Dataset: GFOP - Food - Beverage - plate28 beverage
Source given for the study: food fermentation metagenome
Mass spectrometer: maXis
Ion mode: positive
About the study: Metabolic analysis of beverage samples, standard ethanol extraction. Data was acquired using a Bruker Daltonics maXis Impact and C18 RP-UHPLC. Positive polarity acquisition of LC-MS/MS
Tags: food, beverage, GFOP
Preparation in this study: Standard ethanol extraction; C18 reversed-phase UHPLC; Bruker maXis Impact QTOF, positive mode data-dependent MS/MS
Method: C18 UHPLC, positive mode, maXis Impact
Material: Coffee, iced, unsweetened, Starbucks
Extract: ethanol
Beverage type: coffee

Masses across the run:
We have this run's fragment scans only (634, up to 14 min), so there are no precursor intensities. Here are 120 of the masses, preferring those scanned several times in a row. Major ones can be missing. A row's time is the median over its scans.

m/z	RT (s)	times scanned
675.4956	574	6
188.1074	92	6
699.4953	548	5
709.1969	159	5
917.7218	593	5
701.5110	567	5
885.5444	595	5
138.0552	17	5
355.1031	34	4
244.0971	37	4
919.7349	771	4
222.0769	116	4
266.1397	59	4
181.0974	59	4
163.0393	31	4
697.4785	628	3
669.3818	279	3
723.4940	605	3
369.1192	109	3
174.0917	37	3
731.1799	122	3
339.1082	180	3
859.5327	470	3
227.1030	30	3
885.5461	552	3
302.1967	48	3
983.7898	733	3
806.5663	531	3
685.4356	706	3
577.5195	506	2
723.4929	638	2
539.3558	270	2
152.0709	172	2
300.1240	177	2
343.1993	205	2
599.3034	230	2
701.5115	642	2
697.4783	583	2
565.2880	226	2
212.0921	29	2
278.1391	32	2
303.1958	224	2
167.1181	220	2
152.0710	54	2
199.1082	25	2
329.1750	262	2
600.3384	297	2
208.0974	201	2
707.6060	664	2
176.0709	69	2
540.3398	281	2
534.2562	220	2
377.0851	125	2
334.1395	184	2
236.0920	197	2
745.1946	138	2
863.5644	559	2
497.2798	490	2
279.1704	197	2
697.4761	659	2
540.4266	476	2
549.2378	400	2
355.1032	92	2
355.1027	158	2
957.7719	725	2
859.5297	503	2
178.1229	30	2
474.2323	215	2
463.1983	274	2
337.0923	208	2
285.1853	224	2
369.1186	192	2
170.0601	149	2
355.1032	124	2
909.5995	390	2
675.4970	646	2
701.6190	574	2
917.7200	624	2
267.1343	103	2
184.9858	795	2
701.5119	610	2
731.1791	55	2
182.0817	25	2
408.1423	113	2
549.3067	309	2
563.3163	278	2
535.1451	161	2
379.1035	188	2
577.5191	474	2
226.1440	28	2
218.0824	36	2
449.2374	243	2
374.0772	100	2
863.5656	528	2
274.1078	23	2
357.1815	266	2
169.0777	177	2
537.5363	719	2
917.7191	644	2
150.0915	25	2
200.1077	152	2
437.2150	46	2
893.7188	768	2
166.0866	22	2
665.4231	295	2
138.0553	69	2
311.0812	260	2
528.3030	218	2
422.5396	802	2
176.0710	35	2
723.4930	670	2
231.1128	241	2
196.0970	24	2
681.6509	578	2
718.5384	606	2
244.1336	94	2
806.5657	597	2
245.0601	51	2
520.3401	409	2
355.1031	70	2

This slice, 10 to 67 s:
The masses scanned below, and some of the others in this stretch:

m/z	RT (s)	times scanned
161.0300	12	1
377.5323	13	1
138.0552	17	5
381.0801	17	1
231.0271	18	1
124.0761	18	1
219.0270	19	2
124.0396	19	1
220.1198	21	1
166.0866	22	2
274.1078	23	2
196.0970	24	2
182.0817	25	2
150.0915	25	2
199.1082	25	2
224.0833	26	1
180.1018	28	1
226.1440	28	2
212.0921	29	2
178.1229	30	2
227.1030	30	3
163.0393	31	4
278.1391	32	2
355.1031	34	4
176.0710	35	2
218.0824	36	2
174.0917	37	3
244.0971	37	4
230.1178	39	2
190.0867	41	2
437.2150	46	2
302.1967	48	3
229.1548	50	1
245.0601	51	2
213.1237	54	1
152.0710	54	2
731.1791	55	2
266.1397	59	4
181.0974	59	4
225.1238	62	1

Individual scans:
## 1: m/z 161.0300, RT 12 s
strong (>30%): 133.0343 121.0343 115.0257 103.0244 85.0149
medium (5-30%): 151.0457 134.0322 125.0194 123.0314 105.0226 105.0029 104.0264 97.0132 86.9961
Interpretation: Probably not a sample metabolite as such: magnesium adduct ion, MgC4H9O5+. (p = 0.82)

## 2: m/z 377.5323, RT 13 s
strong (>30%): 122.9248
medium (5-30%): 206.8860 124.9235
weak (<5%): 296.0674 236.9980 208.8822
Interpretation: Reads as inorganic or metal-containing ion. (p = 0.65)

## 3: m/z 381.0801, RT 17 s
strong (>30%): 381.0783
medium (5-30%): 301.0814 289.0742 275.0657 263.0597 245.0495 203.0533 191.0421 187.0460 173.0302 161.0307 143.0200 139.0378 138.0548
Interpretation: No confident formula. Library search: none.

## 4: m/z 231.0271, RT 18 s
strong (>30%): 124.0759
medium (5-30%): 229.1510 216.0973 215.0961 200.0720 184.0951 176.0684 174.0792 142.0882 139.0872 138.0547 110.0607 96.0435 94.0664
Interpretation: No confident formula. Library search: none.

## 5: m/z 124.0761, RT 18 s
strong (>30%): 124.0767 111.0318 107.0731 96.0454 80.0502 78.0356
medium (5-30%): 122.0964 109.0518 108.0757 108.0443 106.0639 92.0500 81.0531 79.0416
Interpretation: Ion formula probably C7H10NO+. The call may need more than this one scan. (p = 0.84).
Annotated peaks: 124.0767 = precursor; 109.0518 = C6H7NO+•; 108.0443 = C6H6NO+ (CH4 lost); 107.0731 = C7H9N+•; 96.0454 = C5H6NO+ (C2H4 lost); 92.0500 = C6H6N+ (CH4O lost); 80.0502 = C5H6N+ (C2H4O lost)

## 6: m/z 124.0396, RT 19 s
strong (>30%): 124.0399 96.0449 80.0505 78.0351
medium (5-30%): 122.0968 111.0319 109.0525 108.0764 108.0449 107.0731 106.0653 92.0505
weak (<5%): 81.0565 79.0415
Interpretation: Likely nicotinic acid, O=C(O)c1cccnc1 (C6H5NO2, [M+H]+).

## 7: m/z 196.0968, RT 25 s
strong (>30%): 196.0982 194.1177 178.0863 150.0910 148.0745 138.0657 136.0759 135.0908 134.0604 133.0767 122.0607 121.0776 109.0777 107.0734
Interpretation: Ion C10H14NO3+, likely [M+H]+ of C10H13NO3; structure open.

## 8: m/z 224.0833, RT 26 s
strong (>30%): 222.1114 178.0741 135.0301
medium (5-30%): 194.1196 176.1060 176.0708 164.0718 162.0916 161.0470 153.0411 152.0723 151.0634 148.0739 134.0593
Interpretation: No confident formula. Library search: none.

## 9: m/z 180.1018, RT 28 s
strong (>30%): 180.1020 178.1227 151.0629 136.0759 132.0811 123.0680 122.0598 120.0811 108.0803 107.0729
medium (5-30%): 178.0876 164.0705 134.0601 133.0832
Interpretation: Ion C10H14NO2+, likely [M+H]+ of C10H13NO2; structure open. (p = 0.95).
Structure candidates for C10H13NO2 [M+H]+, most likely first: 39% 6-methyl-2-propylpyridine-3-carboxylic acid, CCCc1nc(C)ccc1C(=O)O; 61% none of these
Annotated peaks: 180.1020 = precursor; 164.0705 = C9H10NO2+ (CH4 lost); 151.0629 = C8H9NO2+•; 136.0759 = C8H10NO+ (C2H4O lost); 134.0601 = C8H8NO+ (C2H6O lost); 132.0811 = C9H10N+ (CH4O2 lost); 123.0680 = C7H9NO+•; 122.0598 = C7H8NO+ (C3H6O lost); 120.0811 = C8H10N+ (C2H4O2 lost); 108.0803 = C7H10N+ (C3H4O2 lost); 107.0729 = C7H9N+•

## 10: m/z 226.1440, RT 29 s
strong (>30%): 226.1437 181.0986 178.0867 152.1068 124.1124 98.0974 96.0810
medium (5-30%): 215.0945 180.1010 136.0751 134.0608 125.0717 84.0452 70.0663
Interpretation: The ion is C12H20NO3+. (p = 0.97).
Annotated peaks: 226.1437 = precursor; 178.0867 = C10H12NO2+; 152.1068 = C9H14NO+ (C3H6O2 lost); 136.0751 = C8H10NO+ (C4H10O2 lost); 124.1124 = C8H14N+; 98.0974 = C6H12N+; 96.0810 = C6H10N+; 84.0452 = C4H6NO+

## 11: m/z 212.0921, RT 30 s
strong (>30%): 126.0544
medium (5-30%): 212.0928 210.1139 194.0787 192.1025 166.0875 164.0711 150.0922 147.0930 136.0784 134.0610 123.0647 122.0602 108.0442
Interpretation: Ion C10H14NO4+, likely [M+H]+ of C10H13NO4; structure open. (p = 0.71).
Annotated peaks: 212.0928 = precursor; 166.0875 = C9H12NO2+ (CH2O2 lost); 164.0711 = C9H10NO2+ (CH4O2 lost); 150.0922 = C9H12NO+ (CH2O3 lost); 134.0610 = C8H8NO+ (C2H6O3 lost); 126.0544 = C6H8NO2+ (C4H6O2 lost); 122.0602 = C7H8NO+ (C3H6O3 lost); 108.0442 = C6H6NO+

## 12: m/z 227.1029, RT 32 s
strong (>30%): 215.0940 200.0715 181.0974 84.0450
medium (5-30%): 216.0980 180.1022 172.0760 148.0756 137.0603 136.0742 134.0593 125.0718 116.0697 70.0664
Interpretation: Ion C10H15N2O4+, likely [M+H]+ of C10H14N2O4; structure open. Some main peaks are unassigned, so the spectrum may be mixed.

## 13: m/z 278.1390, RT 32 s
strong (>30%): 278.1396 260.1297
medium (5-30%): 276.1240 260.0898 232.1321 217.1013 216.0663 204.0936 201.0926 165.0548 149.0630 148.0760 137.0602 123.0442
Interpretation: Low-mass fragments fit 137.0602 C8H9O2+, 123.0442 C7H7O2+. No confident formula. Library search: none.

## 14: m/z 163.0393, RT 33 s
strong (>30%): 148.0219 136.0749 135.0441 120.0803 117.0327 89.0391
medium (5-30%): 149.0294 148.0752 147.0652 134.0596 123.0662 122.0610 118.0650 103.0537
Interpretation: Mass differences fit CO to 135.0441, CH2O2 to 117.0327, C2H2O3 to 89.0391. Low-mass fragments fit 103.0537 C8H7+, 89.0391 C7H5+. No confident formula. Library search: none.

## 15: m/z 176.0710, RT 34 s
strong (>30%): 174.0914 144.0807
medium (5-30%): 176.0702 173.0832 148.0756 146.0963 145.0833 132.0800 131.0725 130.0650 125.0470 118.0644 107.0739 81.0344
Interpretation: Ion formula probably C10H10NO2+.

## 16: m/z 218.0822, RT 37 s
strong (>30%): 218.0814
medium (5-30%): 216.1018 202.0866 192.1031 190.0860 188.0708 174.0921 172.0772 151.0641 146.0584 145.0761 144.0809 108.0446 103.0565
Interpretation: Ion formula probably C12H12NO3+. The call may need more than this one scan.

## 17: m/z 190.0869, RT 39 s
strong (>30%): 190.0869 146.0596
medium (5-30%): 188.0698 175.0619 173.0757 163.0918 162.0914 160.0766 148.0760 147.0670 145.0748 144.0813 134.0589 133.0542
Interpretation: The ion is C11H12NO2+. (p = 0.93).
Annotated peaks: 190.0869 = precursor; 162.0914 = C10H12NO+ (CO lost); 160.0766 = C10H10NO+ (CH2O lost); 148.0760 = C9H10NO+ (C2H2O lost); 146.0596 = C9H8NO+ (C2H4O lost); 144.0813 = C10H10N+ (CH2O2 lost)

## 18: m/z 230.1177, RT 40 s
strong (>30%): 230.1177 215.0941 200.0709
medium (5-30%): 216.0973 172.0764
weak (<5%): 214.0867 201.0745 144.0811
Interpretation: Ion C14H16NO2+, likely [M+H]+ of C14H15NO2; structure open. (p = 0.98).
Annotated peaks: 230.1177 = precursor; 215.0941 = C13H13NO2+•; 214.0867 = C13H12NO2+ (CH4 lost); 200.0709 = C12H10NO2+ (C2H6 lost); 172.0764 = C11H10NO+ (C3H6O lost)

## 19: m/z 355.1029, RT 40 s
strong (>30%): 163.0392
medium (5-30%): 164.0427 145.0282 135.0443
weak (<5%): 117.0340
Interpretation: Chlorogenic Acid, C16H18O9, [M+H]+, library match (level 2). SMILES O=C(C=Cc1ccc(O)c(O)c1)OC1CC(O)(C(=O)O)CC(O)C1O The isomer Cryptochlorogenic acid (O=C(C=Cc1ccc(O)c(O)c1)OC1C(O)CC(O)(C(=O)O)CC1O) fits about as well.
Annotated peaks: 163.0392 = C9H7O3+; 145.0282 = C9H5O2+; 135.0443 = C8H7O2+; 117.0340 = C8H5O+

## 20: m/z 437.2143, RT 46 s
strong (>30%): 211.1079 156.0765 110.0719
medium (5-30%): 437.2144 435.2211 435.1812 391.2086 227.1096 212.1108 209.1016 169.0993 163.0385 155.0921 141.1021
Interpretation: Ion C19H29N6O6+, likely [M+H]+ of C19H28N6O6; structure open. (p = 0.79).
Annotated peaks: 437.2144 = precursor; 391.2086 = C18H27N6O4+ (CH2O2 lost); 211.1079 = C10H15N2O3+; 209.1016 = C8H17O6+; 163.0385 = C9H7O3+; 156.0765 = C6H10N3O2+; 155.0921 = C6H11N4O+; 141.1021 = C7H13N2O+; 110.0719 = C5H8N3+

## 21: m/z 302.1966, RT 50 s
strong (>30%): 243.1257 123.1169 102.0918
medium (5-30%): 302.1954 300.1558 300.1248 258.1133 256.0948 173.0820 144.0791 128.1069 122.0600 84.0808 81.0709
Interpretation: The ion is C15H28NO5+. (p = 0.93).
Structure candidates for C15H27NO5 [M+H]+, most likely first: 14% CCON1C(C)(C)CC(OC(=O)CCC(=O)O)CC1(C)C; 6% CC1(C)CC(OC(=O)CCC(=O)O)CC(C)(C)N1CCO; 3% CC(CC=O)CN(C(=O)OC(C)(C)C)C(=O)OC(C)(C)C; 77% none of these
Annotated peaks: 302.1954 = precursor; 173.0820 = C8H13O4+; 128.1069 = C7H14NO+; 123.1169 = C9H15+; 122.0600 = C7H8NO+; 102.0918 = C5H12NO+; 84.0808 = C5H10N+; 81.0709 = C6H9+

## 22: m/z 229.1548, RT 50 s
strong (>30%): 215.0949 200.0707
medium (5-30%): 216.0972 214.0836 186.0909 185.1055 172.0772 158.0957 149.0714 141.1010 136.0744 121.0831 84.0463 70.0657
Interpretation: Low-mass fragments fit 70.0657 C4H8N+. No confident formula. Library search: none.

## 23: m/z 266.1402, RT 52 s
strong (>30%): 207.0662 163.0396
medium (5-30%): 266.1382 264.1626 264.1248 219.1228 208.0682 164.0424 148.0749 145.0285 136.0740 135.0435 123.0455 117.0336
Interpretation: [M]+ of C14H20NO4; best candidate, uncertain: Caffeoylcholine, C[N+](C)(C)CCOC(=O)C=Cc1ccc(O)c(O)c1. (p = 0.65).
Structure candidates for C14H20NO4 [M]+, most likely first: 65% Caffeoylcholine, C[N+](C)(C)CCOC(=O)C=Cc1ccc(O)c(O)c1; 35% none of these
Annotated peaks: 266.1382 = precursor; 207.0662 = C11H11O4+ (C3H9N lost); 163.0396 = C9H7O3+; 148.0749 = C9H10NO+; 145.0285 = C9H5O2+; 135.0435 = C8H7O2+; 117.0336 = C8H5O+

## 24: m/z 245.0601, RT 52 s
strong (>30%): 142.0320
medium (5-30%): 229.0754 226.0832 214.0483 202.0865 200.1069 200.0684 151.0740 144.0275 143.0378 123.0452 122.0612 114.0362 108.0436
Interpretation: Ion formula probably C9H13N2O4S+. This scan alone may not settle the call. (p = 0.67).
Annotated peaks: 142.0320 = C6H8NOS+; 123.0452 = C7H7O2+; 108.0436 = C6H6NO+

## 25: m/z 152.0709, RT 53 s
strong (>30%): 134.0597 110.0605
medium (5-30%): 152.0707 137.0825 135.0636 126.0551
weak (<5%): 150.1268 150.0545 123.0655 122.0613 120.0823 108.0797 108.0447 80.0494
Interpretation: Ion formula probably C8H10NO2+. The call may need more than this one scan. (p = 0.79).
Annotated peaks: 152.0707 = precursor; 134.0597 = C8H8NO+ (H2O lost); 126.0551 = C6H8NO2+ (C2H2 lost); 110.0605 = C6H8NO+ (C2H2O lost); 80.0494 = C5H6N+ (C3H4O2 lost)

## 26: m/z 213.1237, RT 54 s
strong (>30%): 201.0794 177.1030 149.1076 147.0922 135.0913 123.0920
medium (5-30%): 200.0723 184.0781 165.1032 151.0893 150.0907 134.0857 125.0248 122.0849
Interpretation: Ion formula probably C10H17N2O3+. The call may need more than this one scan. (p = 0.76).
Annotated peaks: 177.1030 = C10H13N2O+ (2 H2O lost); 165.1032 = C9H13N2O+ (CH4O2 lost); 150.0907 = C9H12NO+ (CH5NO2 lost); 149.1076 = C9H13N2+ (CH2O2 + H2O lost); 147.0922 = C9H11N2+; 135.0913 = C8H11N2+ (C2H6O3 lost); 123.0920 = C7H11N2+ (C3H6O3 lost); 122.0849 = C7H10N2+•

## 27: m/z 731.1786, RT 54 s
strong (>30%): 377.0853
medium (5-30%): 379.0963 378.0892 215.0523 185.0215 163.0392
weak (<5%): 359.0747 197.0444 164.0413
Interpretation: The ion is C32H36NaO18+. (p = 1.00).
Annotated peaks: 377.0853 = C16H18NaO9+; 359.0747 = C16H16NaO8+; 215.0523 = C7H12NaO6+; 185.0215 = C9H6NaO3+; 163.0392 = C9H7O3+

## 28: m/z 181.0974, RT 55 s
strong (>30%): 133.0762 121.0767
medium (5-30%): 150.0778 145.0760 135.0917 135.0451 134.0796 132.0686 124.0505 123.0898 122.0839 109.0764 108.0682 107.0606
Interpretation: The ion is C9H13N2O2+. (p = 1.00).
Annotated peaks: 145.0760 = C9H9N2+ (2 H2O lost); 135.0917 = C8H11N2+ (CH2O2 lost); 135.0451 = C8H7O2+ (CH6N2 lost); 133.0762 = C8H9N2+ (CH4O2 lost); 132.0686 = C8H8N2+•; 122.0839 = C7H10N2+•; 121.0767 = C7H9N2+ (C2H4O2 lost); 109.0764 = C6H9N2+ (C3H4O2 lost); 108.0682 = C6H8N2+•; 107.0606 = C6H7N2+ (C3H6O2 lost)

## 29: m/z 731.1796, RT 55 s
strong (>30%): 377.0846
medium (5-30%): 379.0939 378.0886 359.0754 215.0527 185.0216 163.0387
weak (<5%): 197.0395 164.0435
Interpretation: The ion is C32H36NaO18+. (p = 1.00).
Annotated peaks: 377.0846 = C16H18NaO9+; 215.0527 = C7H12NaO6+; 185.0216 = C9H6NaO3+; 163.0387 = C9H7O3+

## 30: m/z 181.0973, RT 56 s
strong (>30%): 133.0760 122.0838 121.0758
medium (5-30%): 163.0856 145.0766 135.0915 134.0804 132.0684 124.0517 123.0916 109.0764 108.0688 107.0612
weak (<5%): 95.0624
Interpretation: The ion is C9H13N2O2+. (p = 1.00).
Annotated peaks: 145.0766 = C9H9N2+ (2 H2O lost); 135.0915 = C8H11N2+ (CH2O2 lost); 133.0760 = C8H9N2+ (CH4O2 lost); 123.0916 = C7H11N2+ (C2H2O2 lost); 122.0838 = C7H10N2+•; 121.0758 = C7H9N2+ (C2H4O2 lost); 109.0764 = C6H9N2+ (C3H4O2 lost); 108.0688 = C6H8N2+•; 107.0612 = C6H7N2+ (C3H6O2 lost)

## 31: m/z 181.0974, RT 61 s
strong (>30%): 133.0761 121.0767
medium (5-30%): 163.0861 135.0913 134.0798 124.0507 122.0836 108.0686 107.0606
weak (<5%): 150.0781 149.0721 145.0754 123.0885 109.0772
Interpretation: The ion is C9H13N2O2+. (p = 1.00).
Annotated peaks: 163.0861 = C9H11N2O+ (H2O lost); 135.0913 = C8H11N2+ (CH2O2 lost); 133.0761 = C8H9N2+ (CH4O2 lost); 122.0836 = C7H10N2+•; 121.0767 = C7H9N2+ (C2H4O2 lost); 107.0606 = C6H7N2+ (C3H6O2 lost)

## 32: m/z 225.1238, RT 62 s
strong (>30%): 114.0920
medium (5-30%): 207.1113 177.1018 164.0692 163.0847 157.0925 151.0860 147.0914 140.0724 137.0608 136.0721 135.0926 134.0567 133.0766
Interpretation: Ion C11H17N2O3+, likely [M+H]+ of C11H16N2O3; structure open. (p = 0.79).
Annotated peaks: 177.1018 = C10H13N2O+ (CH4O2 lost); 151.0860 = C8H11N2O+ (C3H6O2 lost); 147.0914 = C9H11N2+ (C2H6O3 lost); 137.0608 = C8H9O2+ (C3H8N2O lost); 135.0926 = C8H11N2+ (C3H6O3 lost); 133.0766 = C8H9N2+ (C3H8O3 lost); 114.0920 = C6H12NO+

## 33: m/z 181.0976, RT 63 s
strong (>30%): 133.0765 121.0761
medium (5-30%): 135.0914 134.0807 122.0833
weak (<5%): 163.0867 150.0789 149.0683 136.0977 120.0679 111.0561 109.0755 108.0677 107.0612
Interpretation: The ion is C9H13N2O2+. (p = 1.00).
Annotated peaks: 163.0867 = C9H11N2O+ (H2O lost); 135.0914 = C8H11N2+ (CH2O2 lost); 133.0765 = C8H9N2+ (CH4O2 lost); 122.0833 = C7H10N2+•; 121.0761 = C7H9N2+ (C2H4O2 lost); 109.0755 = C6H9N2+ (C3H4O2 lost)

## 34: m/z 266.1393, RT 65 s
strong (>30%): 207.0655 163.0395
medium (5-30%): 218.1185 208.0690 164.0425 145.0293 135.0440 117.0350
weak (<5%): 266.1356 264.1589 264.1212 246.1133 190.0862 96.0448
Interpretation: Tentative: Caffeoylcholine (C14H20NO4, [M]+), C[N+](C)(C)CCOC(=O)C=Cc1ccc(O)c(O)c1, or a close isomer.
Annotated peaks: 207.0655 = C11H11O4+ (C3H9N lost); 163.0395 = C9H7O3+; 145.0293 = C9H5O2+; 135.0440 = C8H7O2+

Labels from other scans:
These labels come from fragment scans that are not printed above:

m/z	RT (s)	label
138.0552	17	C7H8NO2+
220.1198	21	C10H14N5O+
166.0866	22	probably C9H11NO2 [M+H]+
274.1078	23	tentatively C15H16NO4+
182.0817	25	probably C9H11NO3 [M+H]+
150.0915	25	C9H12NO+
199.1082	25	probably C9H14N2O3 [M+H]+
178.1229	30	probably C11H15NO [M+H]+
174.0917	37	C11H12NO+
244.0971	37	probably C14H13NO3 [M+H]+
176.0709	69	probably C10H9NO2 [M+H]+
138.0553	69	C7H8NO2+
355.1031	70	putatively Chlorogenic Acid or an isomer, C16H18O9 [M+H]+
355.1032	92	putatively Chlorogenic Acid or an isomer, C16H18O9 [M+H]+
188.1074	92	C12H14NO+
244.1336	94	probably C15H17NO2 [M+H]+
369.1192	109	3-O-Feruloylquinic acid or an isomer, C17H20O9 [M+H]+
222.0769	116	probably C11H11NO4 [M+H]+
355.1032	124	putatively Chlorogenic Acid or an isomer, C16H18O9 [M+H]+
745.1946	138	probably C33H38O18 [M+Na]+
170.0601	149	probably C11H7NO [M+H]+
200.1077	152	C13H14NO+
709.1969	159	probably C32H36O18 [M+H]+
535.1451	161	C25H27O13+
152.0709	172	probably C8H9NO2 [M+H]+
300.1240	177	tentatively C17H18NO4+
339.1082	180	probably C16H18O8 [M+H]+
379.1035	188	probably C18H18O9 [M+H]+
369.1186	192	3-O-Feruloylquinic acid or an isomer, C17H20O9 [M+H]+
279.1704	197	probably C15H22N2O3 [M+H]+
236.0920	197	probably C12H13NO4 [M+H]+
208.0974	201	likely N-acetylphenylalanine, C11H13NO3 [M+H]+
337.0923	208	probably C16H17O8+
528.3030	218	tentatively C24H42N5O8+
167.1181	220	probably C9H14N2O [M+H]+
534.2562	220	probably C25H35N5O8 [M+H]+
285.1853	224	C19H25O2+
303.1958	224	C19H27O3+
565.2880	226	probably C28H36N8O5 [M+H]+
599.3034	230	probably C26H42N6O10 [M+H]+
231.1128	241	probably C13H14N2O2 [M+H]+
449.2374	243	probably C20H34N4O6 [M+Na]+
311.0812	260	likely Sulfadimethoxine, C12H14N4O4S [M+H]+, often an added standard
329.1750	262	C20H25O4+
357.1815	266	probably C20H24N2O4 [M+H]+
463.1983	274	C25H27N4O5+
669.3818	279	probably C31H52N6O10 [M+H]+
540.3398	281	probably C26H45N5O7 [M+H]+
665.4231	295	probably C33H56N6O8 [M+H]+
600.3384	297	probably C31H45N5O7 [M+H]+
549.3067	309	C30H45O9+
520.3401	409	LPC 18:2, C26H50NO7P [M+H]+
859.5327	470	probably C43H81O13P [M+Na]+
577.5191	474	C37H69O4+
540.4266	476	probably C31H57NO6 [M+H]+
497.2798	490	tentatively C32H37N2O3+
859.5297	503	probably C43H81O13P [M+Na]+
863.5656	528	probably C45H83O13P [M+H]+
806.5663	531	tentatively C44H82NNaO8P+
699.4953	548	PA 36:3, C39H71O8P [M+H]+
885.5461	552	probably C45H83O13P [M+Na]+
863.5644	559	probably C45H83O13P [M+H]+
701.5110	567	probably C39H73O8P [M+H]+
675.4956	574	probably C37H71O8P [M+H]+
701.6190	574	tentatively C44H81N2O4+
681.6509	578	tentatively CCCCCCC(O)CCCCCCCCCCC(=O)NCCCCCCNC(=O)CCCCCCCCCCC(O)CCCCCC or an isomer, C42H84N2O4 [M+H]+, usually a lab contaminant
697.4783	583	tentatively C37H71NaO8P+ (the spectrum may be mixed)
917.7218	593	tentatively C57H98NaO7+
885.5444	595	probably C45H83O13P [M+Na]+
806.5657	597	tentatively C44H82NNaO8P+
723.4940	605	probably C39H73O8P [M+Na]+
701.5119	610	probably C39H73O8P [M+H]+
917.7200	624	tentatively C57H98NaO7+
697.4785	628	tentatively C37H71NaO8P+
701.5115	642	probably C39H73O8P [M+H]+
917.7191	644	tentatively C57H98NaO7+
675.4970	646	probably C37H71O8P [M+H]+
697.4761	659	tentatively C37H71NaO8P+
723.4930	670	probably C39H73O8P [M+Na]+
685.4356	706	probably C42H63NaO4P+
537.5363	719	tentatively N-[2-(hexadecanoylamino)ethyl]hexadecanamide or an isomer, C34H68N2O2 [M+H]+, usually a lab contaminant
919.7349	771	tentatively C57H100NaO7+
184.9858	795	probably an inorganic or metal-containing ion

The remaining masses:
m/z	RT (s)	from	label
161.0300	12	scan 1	probably a magnesium adduct ion
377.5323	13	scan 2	probably an inorganic or metal-containing ion
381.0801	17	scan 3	unknown
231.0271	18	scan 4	unknown
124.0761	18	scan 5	tentatively C7H10NO+
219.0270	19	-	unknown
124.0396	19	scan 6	likely nicotinic acid, C6H5NO2 [M+H]+
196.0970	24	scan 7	probably C10H13NO3 [M+H]+
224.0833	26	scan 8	unknown
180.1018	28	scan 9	probably C10H13NO2 [M+H]+
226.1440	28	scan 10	C12H20NO3+
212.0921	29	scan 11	probably C10H13NO4 [M+H]+
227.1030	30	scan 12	probably C10H14N2O4 [M+H]+ (the spectrum may be mixed)
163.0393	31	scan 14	unknown
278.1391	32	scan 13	unknown
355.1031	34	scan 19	putatively Chlorogenic Acid or an isomer, C16H18O9 [M+H]+
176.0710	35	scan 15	tentatively C10H10NO2+
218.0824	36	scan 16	tentatively C12H12NO3+
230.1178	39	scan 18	probably C14H15NO2 [M+H]+
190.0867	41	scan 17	C11H12NO2+
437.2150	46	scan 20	probably C19H28N6O6 [M+H]+
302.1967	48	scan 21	C15H28NO5+
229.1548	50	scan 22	unknown
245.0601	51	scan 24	tentatively C9H13N2O4S+
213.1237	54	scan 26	tentatively C10H17N2O3+
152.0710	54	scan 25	tentatively C8H10NO2+
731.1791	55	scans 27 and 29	C32H36NaO18+
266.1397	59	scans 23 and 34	tentatively Caffeoylcholine, C14H20NO4 [M]+
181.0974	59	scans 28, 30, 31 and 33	C9H13N2O2+
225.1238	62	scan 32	probably C11H16N2O3 [M+H]+
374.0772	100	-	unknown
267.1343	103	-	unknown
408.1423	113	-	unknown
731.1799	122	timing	probably [2M+Na]+ of the molecule that gives 355.1032 (putatively Chlorogenic Acid or an isomer)
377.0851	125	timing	probably [M+Na]+ of the molecule that gives 355.1032 (putatively Chlorogenic Acid or an isomer)
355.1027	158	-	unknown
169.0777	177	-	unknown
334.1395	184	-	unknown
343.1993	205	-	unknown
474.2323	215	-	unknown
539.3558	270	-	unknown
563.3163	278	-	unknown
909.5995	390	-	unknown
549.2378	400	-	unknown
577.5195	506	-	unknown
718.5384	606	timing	probably [M+NH4]+ of the molecule that gives 701.5119 (C39H73O8P)
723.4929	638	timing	probably [M+Na]+ of the molecule that gives 701.5115 (C39H73O8P)
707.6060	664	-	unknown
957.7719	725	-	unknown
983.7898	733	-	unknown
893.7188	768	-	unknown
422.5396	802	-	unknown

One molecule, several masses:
- At 124 s, 3 masses probably come from one molecule, putatively Chlorogenic Acid or an isomer (C16H18O9): 355.1032 [M+H]+, 377.0851 [M+Na]+ and 731.1799 [2M+Na]+.
- At 610 s, 2 masses probably come from one molecule, C39H73O8P: 701.5119 [M+H]+ and 718.5384 [M+NH4]+.
- At 642 s, 2 masses probably come from one molecule, C39H73O8P: 701.5115 [M+H]+ and 723.4929 [M+Na]+.